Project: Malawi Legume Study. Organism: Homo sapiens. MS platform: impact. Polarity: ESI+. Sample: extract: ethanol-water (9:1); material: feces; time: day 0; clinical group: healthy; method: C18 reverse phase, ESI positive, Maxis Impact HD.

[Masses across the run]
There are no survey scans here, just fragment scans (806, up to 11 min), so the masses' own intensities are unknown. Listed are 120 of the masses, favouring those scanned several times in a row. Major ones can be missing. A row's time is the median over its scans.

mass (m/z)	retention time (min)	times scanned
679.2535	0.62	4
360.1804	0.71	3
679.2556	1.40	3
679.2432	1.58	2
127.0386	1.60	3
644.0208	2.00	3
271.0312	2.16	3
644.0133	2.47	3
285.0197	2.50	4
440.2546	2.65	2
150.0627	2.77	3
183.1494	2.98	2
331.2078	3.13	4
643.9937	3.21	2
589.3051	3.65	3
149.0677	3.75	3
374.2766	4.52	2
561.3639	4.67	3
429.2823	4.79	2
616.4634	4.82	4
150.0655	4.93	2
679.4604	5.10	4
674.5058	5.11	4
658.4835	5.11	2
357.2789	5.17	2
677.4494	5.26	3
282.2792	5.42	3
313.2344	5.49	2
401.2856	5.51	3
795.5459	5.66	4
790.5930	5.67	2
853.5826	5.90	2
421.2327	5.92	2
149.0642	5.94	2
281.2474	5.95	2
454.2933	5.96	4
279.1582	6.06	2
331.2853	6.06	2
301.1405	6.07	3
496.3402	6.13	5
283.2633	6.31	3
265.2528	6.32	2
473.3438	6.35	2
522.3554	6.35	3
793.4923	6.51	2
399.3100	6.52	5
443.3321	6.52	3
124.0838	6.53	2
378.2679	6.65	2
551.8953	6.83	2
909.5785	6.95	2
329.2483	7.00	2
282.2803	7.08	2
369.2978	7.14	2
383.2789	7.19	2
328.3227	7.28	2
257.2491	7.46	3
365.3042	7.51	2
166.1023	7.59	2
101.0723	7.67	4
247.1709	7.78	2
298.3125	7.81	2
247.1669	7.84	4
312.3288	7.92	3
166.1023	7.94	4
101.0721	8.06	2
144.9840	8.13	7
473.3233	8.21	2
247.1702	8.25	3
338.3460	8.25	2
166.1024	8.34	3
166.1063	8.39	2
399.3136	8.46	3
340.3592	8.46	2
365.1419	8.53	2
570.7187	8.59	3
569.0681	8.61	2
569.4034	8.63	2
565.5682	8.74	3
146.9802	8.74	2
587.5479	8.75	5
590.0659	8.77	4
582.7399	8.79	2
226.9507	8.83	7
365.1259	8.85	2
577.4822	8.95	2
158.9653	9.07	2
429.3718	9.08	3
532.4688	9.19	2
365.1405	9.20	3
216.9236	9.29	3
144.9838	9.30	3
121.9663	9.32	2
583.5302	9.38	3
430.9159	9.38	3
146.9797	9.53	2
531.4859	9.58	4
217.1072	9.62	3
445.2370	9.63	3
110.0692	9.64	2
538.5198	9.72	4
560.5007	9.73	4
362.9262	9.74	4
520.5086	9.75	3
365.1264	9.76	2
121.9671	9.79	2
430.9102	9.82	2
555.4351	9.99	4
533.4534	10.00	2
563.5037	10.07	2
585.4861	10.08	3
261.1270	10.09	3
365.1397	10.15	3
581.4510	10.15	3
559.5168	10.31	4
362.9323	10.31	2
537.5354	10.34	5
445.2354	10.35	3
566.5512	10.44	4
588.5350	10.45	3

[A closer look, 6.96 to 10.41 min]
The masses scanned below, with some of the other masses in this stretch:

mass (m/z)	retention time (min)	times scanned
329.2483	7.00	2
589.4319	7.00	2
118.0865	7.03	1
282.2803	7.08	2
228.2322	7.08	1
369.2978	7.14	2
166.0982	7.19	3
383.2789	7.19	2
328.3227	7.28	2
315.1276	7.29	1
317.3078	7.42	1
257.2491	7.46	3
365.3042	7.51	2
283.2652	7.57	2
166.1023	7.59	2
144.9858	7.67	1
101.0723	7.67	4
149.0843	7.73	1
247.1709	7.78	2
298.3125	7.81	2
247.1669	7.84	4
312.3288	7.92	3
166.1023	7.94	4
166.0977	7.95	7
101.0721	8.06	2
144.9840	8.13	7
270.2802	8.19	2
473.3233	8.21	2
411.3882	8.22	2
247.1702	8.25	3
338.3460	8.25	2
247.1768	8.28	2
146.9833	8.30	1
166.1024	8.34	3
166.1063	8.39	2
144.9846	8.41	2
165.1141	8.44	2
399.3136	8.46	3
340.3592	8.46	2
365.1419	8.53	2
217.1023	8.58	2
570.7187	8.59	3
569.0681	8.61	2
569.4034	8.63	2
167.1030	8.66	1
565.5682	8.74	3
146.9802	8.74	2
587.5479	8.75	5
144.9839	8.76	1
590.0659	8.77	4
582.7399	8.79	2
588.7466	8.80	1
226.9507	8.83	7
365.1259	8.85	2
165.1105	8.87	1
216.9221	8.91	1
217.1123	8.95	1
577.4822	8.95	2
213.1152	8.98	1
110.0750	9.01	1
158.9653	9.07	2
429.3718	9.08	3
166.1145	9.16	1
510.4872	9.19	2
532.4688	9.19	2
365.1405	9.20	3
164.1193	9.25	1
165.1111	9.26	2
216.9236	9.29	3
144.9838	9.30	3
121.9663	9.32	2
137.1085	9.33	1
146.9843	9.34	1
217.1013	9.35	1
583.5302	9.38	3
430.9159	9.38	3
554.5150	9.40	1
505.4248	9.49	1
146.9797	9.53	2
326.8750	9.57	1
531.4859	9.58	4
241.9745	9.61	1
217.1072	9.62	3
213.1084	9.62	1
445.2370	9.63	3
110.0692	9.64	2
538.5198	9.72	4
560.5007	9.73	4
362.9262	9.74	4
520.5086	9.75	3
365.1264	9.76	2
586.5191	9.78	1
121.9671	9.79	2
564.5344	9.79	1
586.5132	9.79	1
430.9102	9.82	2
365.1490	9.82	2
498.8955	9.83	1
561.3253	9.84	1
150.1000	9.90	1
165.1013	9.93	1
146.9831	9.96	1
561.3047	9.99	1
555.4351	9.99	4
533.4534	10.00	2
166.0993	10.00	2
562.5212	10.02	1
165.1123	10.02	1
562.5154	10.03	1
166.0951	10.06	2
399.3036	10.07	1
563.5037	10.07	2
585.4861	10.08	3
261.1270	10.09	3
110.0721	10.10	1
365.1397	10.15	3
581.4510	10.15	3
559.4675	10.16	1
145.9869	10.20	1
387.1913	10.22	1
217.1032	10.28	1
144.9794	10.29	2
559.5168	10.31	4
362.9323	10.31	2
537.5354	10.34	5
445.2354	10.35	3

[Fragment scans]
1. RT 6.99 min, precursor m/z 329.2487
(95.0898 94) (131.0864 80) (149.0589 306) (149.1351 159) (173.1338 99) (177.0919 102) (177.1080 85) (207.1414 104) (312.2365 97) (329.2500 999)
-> Best ion formula, uncertain: C22H33O2+.

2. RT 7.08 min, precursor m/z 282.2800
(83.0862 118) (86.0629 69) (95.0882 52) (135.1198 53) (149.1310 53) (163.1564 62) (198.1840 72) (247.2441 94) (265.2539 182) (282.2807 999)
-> A weak lead: FA 18:1 amide, C18H35NO, [M+H]+.

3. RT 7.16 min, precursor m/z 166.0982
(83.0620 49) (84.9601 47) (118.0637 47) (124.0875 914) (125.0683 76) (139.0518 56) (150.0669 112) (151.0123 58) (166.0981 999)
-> C8H12N3O+; most likely C8H11N3O as [M+H]+. No structure assigned. A better scan would help confirm this.
Peak formulas, by exact mass:
  124.0875 C6H10N3+ (C2H2O lost)
  150.0669 C7H8N3O+ (CH4 lost)
  166.0981 precursor
Candidates for C8H11N3O [M+H]+, with the chance of each:
  0.06 N-(2,5-dimethylpyrimidin-4-yl)acetamide, CC(=O)Nc1nc(C)ncc1C (in silico)
  0.04 N-(2,6-dimethylpyrimidin-4-yl)acetamide, CC(=O)Nc1cc(C)nc(C)n1 (in silico)
  0.04 N-(4,6-dimethylpyrimidin-2-yl)acetamide, CC(=O)Nc1nc(C)cc(C)n1
  0.86 none of these

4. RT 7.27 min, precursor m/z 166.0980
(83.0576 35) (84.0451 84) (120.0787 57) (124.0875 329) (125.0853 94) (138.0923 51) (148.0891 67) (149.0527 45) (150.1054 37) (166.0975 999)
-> Best ion formula, uncertain: C8H12N3O+. A better scan would help confirm this.

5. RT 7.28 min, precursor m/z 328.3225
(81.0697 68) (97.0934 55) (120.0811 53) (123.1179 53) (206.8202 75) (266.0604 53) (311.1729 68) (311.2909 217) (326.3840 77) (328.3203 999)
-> Composition C20H42NO2+; not identified further.

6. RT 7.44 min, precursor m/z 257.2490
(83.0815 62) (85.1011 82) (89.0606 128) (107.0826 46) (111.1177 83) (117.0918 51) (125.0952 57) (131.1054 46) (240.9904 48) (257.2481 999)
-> Best ion formula, uncertain: C16H33O2+.

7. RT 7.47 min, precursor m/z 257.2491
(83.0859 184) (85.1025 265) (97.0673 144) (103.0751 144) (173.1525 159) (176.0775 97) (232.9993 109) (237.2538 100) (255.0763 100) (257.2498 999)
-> Best ion formula, uncertain: C16H33O2+.

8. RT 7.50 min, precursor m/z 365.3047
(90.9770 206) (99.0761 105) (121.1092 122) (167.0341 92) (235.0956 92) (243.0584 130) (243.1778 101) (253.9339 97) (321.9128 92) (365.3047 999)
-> Best ion formula, uncertain: C23H41O3+. A better scan would help confirm this.

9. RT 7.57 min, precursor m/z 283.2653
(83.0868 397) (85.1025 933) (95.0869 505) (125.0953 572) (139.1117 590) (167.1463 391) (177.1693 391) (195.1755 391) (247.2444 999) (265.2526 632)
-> Best ion formula, uncertain: C18H35O2+.

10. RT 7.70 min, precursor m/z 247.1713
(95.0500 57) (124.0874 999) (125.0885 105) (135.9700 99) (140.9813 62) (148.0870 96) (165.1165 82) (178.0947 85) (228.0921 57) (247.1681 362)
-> Best ion formula, uncertain: C16H23O2+. A better scan would help confirm this.
Peak formulas, by exact mass:
  95.0500 C6H7O+
  247.1681 precursor

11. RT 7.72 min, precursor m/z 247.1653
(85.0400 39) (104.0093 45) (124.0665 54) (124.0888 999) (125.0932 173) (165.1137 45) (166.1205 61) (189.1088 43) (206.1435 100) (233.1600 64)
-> Best ion formula, uncertain: C12H19N6+. A better scan would help confirm this. Some main peaks are unassigned, so the spectrum may be mixed.

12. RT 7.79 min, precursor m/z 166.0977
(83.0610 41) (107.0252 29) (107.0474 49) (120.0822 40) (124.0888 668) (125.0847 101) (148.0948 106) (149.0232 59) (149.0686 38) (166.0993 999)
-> Candidate ion formulas, none certain: C8H12N3O+ 0.82. The first would be C8H11N3O as [M+H]+. Assuming C8H12N3O+: fragments: 107.0252 C5H3N2O+, 83.0610 C4H7N2+. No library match.

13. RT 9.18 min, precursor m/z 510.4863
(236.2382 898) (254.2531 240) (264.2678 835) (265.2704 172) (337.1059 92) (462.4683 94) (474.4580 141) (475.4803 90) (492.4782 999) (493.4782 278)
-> C32H64NO3+; most likely C32H63NO3 as [M+H]+. No structure assigned. A better scan would help confirm this.
Peak formulas, by exact mass:
  236.2382 C16H30N+
  264.2678 C18H34N+
  462.4683 C31H60NO+ (CH4O2 lost)
  492.4782 C32H62NO2+ (H2O lost)

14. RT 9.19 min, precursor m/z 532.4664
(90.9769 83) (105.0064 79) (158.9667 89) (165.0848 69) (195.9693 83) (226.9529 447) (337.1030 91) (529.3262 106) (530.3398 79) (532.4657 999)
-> Elutes with scan 13, and together they fit one molecule, C32H63NO3, as [M+H]+ there and [M+Na]+ here. That would make the ion C32H63NNaO3+.

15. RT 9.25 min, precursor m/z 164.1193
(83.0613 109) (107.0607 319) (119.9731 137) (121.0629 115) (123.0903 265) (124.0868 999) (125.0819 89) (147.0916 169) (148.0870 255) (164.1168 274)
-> Best ion formula, uncertain: C9H14N3+. A better scan would help confirm this.
Peak formulas, by exact mass:
  83.0613 C4H7N2+ (C5H7N lost)
  107.0607 C6H7N2+ (C3H7N lost)
  124.0868 C6H10N3+ (C3H4 lost)
  147.0916 C9H11N2+ (NH3 lost)
  148.0870 C8H10N3+ (CH4 lost)
  164.1168 precursor

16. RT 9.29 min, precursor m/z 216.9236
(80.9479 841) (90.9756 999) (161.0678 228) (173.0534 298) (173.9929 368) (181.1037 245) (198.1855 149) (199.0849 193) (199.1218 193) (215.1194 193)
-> Reads as inorganic or metal-containing ion.

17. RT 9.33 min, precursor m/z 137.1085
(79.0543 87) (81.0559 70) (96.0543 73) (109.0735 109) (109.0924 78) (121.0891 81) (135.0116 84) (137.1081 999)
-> Best ion formula, uncertain: C8H13N2+. A better scan would help confirm this.

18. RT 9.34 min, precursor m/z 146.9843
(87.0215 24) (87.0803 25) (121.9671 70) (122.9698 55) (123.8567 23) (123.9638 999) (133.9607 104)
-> Reads as inorganic or metal-containing ion.

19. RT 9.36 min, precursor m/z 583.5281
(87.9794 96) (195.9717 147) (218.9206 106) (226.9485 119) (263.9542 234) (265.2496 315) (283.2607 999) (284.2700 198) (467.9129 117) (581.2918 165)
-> Best ion formula, uncertain: C36H71O5+.

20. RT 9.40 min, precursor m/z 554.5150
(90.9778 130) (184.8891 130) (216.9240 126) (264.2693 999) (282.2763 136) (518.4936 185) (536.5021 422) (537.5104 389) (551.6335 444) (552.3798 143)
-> Likely the lipid Cer 34:1;O3 (C34H67NO4, [M+H]+).
Peak formulas, by exact mass:
  264.2693 C18H34N+
  518.4936 C34H64NO2+ (2 H2O lost)
  536.5021 C34H66NO3+ (H2O lost)

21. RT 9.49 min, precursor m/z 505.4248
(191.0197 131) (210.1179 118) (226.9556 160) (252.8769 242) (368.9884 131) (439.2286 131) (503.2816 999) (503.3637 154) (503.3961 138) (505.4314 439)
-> Composition C30H58NaO4+; not identified further. This ion alone may not settle the call. Some main peaks are unassigned, so the spectrum may be mixed.

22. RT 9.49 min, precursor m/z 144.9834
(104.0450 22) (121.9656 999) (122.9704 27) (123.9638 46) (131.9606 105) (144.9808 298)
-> Best ion formula, uncertain: C5H2N2NaS+. This spectrum alone may not be enough to confirm it. Some main peaks are unassigned, so the spectrum may be mixed.

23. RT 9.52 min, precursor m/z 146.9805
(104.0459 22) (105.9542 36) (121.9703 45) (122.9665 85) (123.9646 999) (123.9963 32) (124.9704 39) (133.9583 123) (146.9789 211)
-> Reads as inorganic or metal-containing ion.

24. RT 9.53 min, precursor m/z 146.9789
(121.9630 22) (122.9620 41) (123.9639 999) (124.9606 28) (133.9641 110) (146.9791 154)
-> Reads as inorganic or metal-containing ion.

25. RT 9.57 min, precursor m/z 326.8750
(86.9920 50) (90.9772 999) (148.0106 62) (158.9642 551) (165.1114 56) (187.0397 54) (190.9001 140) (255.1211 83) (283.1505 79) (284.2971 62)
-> Reads as inorganic or metal-containing ion.

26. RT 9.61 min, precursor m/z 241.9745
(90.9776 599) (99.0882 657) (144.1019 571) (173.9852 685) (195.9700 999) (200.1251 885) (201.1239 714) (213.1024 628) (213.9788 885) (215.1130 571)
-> Best ion formula, uncertain: C8H7Cl2NNaO2+.

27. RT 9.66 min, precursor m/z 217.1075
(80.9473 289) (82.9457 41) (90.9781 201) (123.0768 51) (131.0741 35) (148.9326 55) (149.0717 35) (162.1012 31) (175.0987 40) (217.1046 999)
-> Reads as inorganic or metal-containing ion.

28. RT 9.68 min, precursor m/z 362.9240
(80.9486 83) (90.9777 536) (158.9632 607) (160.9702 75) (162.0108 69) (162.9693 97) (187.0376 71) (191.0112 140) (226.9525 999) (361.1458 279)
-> Reads as salt cluster ion.

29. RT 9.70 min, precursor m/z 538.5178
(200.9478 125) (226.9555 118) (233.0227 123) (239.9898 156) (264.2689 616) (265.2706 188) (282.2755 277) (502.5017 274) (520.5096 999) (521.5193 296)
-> C34H68NO3+; most likely C34H67NO3 as [M+H]+. No structure assigned. Likely class: Sphingolipids.
Peak formulas, by exact mass:
  264.2689 C18H34N+
  502.5017 C34H64NO+ (2 H2O lost)
  520.5096 C34H66NO2+ (H2O lost)

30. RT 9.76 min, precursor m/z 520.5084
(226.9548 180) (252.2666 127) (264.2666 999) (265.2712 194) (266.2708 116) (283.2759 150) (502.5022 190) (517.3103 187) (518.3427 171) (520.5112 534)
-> Appears at about the same time as scan 29, and the two masses fit one molecule, C34H67NO3, as [M+H]+ there and [M+H-H2O]+ here. So this ion is probably C34H66NO2+.

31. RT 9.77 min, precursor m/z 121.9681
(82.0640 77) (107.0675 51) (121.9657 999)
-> Reads as inorganic or metal-containing ion. A better scan would help confirm this.

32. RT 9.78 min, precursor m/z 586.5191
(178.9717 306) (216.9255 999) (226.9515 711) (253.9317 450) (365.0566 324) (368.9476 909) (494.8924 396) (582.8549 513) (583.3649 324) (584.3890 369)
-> Composition C36H69NNaO3+; not identified further. This ion alone may not settle the call. Some main peaks are unassigned, so the spectrum may be mixed.

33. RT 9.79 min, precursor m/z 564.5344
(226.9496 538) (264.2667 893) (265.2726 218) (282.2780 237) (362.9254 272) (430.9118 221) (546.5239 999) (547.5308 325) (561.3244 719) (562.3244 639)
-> [M+H]+ of Cer 18:1;O2/18:1, C36H69NO3 (rule-based lipid annotation).
Peak formulas, by exact mass:
  264.2667 C18H34N+
  282.2780 C18H36NO+
  546.5239 C36H68NO2+ (H2O lost)

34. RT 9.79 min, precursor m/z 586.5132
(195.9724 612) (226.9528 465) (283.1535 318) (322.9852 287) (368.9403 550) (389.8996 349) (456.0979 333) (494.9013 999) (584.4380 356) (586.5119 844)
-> Comes out with scan 33, and together they fit one molecule, C36H69NO3, as [M+H]+ there and [M+Na]+ here. So this ion is probably C36H69NNaO3+.

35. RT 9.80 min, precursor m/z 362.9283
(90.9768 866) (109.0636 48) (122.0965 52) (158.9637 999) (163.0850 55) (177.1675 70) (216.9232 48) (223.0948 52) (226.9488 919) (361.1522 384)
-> Reads as salt cluster ion.

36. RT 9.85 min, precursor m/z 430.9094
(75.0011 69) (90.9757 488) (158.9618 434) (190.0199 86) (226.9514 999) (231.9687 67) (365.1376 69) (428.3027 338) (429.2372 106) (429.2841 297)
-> Reads as inorganic or metal-containing ion.

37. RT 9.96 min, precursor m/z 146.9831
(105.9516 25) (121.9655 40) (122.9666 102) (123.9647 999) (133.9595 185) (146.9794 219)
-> Reads as inorganic or metal-containing ion.

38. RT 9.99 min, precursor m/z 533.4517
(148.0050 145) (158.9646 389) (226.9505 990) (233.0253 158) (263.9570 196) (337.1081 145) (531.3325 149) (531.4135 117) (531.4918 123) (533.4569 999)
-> Composition C32H62NaO4+; not identified further. This ion alone may not settle the call. Some main peaks are unassigned, so the spectrum may be mixed.

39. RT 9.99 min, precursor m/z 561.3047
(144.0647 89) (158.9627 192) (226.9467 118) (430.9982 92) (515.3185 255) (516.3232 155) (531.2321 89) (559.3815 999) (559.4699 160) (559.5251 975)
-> Formula: undetermined. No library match.

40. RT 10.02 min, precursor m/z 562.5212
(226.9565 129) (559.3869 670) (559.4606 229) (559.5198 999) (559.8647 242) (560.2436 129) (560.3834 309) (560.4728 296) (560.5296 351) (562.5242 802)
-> Best ion formula, uncertain: C36H68NO3+. A better scan would help confirm this.

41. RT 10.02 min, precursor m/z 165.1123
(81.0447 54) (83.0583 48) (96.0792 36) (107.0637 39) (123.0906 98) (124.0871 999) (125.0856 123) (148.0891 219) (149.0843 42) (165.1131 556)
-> Candidate ion formulas, none certain: C8H13N4+ 0.70. The first would be C8H12N4 as [M+H]+. Assuming C8H13N4+: fragment formulas: 124.0871 C6H10N3+, 123.0906 C7H11N2+, 81.0447 C4H5N2+. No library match.

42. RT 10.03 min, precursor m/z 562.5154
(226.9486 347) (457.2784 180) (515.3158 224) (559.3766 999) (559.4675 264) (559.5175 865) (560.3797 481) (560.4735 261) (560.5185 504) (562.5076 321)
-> Best ion formula, uncertain: C36H68NO3+. A better scan would help confirm this. Some main peaks are unassigned, so the spectrum may be mixed.

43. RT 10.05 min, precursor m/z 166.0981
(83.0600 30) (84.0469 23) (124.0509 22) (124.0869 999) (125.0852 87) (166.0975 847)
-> C8H12N3O+; most likely C8H11N3O as [M+H]+. No structure assigned. A better scan would help confirm this.
Peak formulas, by exact mass:
  124.0869 C6H10N3+ (C2H2O lost)
  166.0975 precursor

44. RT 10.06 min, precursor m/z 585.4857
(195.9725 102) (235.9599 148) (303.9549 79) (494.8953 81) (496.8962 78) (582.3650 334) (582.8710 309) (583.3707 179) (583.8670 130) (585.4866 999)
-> Composition C36H66NaO4+; not identified further. A better scan would help confirm this. Some main peaks are unassigned, so the spectrum may be mixed.

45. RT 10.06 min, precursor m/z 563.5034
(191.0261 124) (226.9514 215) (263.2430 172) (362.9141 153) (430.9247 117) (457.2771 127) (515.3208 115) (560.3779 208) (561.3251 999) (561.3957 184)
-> Composition C36H67O4+; not identified further. A better scan would help confirm this. Some main peaks are unassigned, so the spectrum may be mixed.

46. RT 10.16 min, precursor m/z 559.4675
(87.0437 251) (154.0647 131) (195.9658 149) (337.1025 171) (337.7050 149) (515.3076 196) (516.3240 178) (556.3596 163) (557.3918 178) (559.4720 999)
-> Best ion formula, uncertain: C36H63O4+. A better scan would help confirm this.

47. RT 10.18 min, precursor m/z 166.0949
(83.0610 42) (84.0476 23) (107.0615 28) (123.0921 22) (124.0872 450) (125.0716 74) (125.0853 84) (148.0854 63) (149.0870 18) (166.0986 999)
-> Precursor loses H2O to 148.0854. Small ions: 83.0610 C4H7N2+. Formula: undetermined. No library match.

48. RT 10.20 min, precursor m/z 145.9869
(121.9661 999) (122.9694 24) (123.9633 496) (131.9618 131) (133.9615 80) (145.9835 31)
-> Reads as inorganic or metal-containing ion.

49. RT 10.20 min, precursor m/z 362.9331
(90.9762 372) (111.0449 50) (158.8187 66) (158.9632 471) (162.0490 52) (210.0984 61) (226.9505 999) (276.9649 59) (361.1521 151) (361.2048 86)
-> Reads as inorganic or metal-containing ion. A better scan would help confirm this.

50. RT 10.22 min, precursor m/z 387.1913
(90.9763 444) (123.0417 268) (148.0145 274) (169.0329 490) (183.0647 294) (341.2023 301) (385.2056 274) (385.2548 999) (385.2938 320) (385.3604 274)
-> Formula: undetermined. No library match.

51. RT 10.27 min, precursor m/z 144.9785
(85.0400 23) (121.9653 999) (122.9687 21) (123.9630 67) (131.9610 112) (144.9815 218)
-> Reads as inorganic or metal-containing ion.

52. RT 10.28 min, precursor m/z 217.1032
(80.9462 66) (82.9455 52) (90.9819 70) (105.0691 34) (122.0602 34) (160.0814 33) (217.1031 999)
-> Reads as inorganic or metal-containing ion. A better scan would help confirm this.

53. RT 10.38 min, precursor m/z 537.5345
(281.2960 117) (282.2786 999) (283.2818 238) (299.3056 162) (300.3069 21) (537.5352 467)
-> Tentatively N-[2-(hexadecanoylamino)ethyl]hexadecanamide, CCCCCCCCCCCCCCCC(=O)NCCNC(=O)CCCCCCCCCCCCCCC or a related isomer (C34H68N2O2, [M+H]+).
Peak formulas, by exact mass:
  281.2960 C18H37N2+
  282.2786 C18H36NO+
  299.3056 C18H39N2O+
  537.5352 precursor

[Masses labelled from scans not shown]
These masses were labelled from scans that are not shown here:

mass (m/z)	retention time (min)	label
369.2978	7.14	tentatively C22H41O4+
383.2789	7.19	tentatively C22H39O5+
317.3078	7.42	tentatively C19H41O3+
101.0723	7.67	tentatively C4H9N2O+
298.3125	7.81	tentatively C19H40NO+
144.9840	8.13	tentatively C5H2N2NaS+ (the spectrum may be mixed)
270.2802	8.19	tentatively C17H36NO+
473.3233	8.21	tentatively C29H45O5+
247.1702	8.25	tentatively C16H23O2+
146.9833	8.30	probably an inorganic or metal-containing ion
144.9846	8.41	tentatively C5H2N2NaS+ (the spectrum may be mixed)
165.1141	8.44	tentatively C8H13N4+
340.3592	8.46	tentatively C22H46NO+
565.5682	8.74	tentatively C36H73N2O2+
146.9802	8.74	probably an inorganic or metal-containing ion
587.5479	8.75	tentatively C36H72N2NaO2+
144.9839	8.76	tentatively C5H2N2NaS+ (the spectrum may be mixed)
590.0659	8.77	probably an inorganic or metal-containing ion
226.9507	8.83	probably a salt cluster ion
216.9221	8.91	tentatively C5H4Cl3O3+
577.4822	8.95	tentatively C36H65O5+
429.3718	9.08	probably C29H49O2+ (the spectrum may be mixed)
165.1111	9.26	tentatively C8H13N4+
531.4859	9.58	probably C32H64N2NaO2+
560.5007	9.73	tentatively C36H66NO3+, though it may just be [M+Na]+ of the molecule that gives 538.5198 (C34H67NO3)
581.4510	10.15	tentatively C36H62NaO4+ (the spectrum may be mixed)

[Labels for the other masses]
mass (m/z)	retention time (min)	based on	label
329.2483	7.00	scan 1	tentatively C22H33O2+
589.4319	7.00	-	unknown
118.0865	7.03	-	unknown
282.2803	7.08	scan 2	tentatively FA 18:1 amide, C18H35NO [M+H]+, usually a lab contaminant
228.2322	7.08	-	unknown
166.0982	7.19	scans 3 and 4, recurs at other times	probably C8H11N3O [M+H]+ (perhaps background, or a peak's tail)
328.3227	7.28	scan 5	probably C20H42NO2+
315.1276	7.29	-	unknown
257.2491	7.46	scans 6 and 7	tentatively C16H33O2+
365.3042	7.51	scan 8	tentatively C23H41O3+
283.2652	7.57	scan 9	tentatively C18H35O2+
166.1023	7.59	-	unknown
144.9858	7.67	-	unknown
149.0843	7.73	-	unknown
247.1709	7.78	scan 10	tentatively C16H23O2+
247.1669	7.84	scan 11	tentatively C12H19N6+ (the spectrum may be mixed)
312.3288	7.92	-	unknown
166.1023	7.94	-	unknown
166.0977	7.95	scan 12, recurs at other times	unknown (perhaps background, or a peak's tail)
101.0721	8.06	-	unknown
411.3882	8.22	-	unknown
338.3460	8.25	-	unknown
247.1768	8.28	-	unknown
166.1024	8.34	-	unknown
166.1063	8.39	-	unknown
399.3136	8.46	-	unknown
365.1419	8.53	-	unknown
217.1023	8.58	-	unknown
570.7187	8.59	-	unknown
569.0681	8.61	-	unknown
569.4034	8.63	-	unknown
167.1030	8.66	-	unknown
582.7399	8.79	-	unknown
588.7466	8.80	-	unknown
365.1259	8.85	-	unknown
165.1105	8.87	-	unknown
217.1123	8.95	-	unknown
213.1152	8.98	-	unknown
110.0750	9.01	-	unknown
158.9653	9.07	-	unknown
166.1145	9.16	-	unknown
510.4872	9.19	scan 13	probably C32H63NO3 [M+H]+
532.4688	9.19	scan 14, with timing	probably [M+Na]+ of the molecule that gives 510.4872 (C32H63NO3)
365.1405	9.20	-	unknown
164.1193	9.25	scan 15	tentatively C9H14N3+
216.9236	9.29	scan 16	probably an inorganic or metal-containing ion
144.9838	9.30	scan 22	tentatively C5H2N2NaS+ (the spectrum may be mixed)
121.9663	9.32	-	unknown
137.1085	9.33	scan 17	tentatively C8H13N2+
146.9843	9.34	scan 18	probably an inorganic or metal-containing ion
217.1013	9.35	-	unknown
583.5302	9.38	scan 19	tentatively C36H71O5+
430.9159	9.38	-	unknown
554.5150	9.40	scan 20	likely Cer 34:1;O3, C34H67NO4 [M+H]+
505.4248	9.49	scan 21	probably C30H58NaO4+ (the spectrum may be mixed)
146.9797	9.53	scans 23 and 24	probably an inorganic or metal-containing ion
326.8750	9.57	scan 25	probably an inorganic or metal-containing ion
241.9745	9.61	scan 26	tentatively C8H7Cl2NNaO2+
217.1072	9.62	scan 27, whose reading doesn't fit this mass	unknown
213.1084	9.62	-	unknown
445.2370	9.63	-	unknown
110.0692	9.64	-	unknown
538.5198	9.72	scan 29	probably C34H67NO3 [M+H]+
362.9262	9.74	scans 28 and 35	probably a salt cluster ion
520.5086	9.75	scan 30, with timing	probably [M+H-H2O]+ of the molecule that gives 538.5198 (C34H67NO3)
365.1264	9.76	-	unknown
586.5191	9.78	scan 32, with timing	probably [M+Na]+ of the molecule that gives 564.5344 (Cer 18:1;O2/18:1)
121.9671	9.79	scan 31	probably an inorganic or metal-containing ion
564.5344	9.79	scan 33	Cer 18:1;O2/18:1, C36H69NO3 [M+H]+
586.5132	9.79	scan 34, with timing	probably [M+Na]+ of the molecule that gives 564.5344 (Cer 18:1;O2/18:1)
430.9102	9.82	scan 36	probably an inorganic or metal-containing ion
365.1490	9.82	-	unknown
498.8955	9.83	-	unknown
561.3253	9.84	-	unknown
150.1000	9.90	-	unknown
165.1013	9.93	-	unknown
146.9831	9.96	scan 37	probably an inorganic or metal-containing ion
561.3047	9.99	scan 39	unknown
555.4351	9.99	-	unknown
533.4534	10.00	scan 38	probably C32H62NaO4+ (the spectrum may be mixed)
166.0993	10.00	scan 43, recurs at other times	probably C8H11N3O [M+H]+ (perhaps background, or a peak's tail)
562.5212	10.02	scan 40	tentatively C36H68NO3+
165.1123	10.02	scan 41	unknown
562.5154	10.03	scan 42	tentatively C36H68NO3+ (the spectrum may be mixed)
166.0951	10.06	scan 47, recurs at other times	unknown (perhaps background, or a peak's tail)
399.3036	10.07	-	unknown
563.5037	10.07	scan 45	probably C36H67O4+ (the spectrum may be mixed)
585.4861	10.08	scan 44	probably C36H66NaO4+ (the spectrum may be mixed)
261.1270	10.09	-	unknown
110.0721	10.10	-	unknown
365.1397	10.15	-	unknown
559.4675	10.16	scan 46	tentatively C36H63O4+
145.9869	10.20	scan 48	probably an inorganic or metal-containing ion
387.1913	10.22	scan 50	unknown
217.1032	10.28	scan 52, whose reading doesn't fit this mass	unknown
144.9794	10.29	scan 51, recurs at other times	probably an inorganic or metal-containing ion (perhaps background, or a peak's tail)
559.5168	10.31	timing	probably [M+Na]+ of the molecule that gives 537.5354 (tentatively N-[2-(hexadecanoylamino)ethyl]hexadecanamide or an isomer), usually a lab contaminant
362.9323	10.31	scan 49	probably an inorganic or metal-containing ion
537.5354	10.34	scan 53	tentatively N-[2-(hexadecanoylamino)ethyl]hexadecanamide or an isomer, C34H68N2O2 [M+H]+, usually a lab contaminant
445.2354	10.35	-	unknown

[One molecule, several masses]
- At 9.19 min, 2 masses probably come from one molecule, C32H63NO3: 510.4872 [M+H]+ and 532.4688 [M+Na]+.
- At 9.72 min, 2 masses probably come from one molecule, C34H67NO3: 538.5198 [M+H]+ and 520.5086 [M+H-H2O]+.
- At 9.79 min, 3 masses probably come from one molecule, Cer 18:1;O2/18:1 (C36H69NO3): 564.5344 [M+H]+, 586.5132 [M+Na]+ and 586.5191 [M+Na]+.
- At 10.34 min, 2 masses probably come from one molecule, tentatively N-[2-(hexadecanoylamino)ethyl]hexadecanamide or an isomer (C34H68N2O2), usually a lab contaminant: 537.5354 [M+H]+ and 559.5168 [M+Na]+.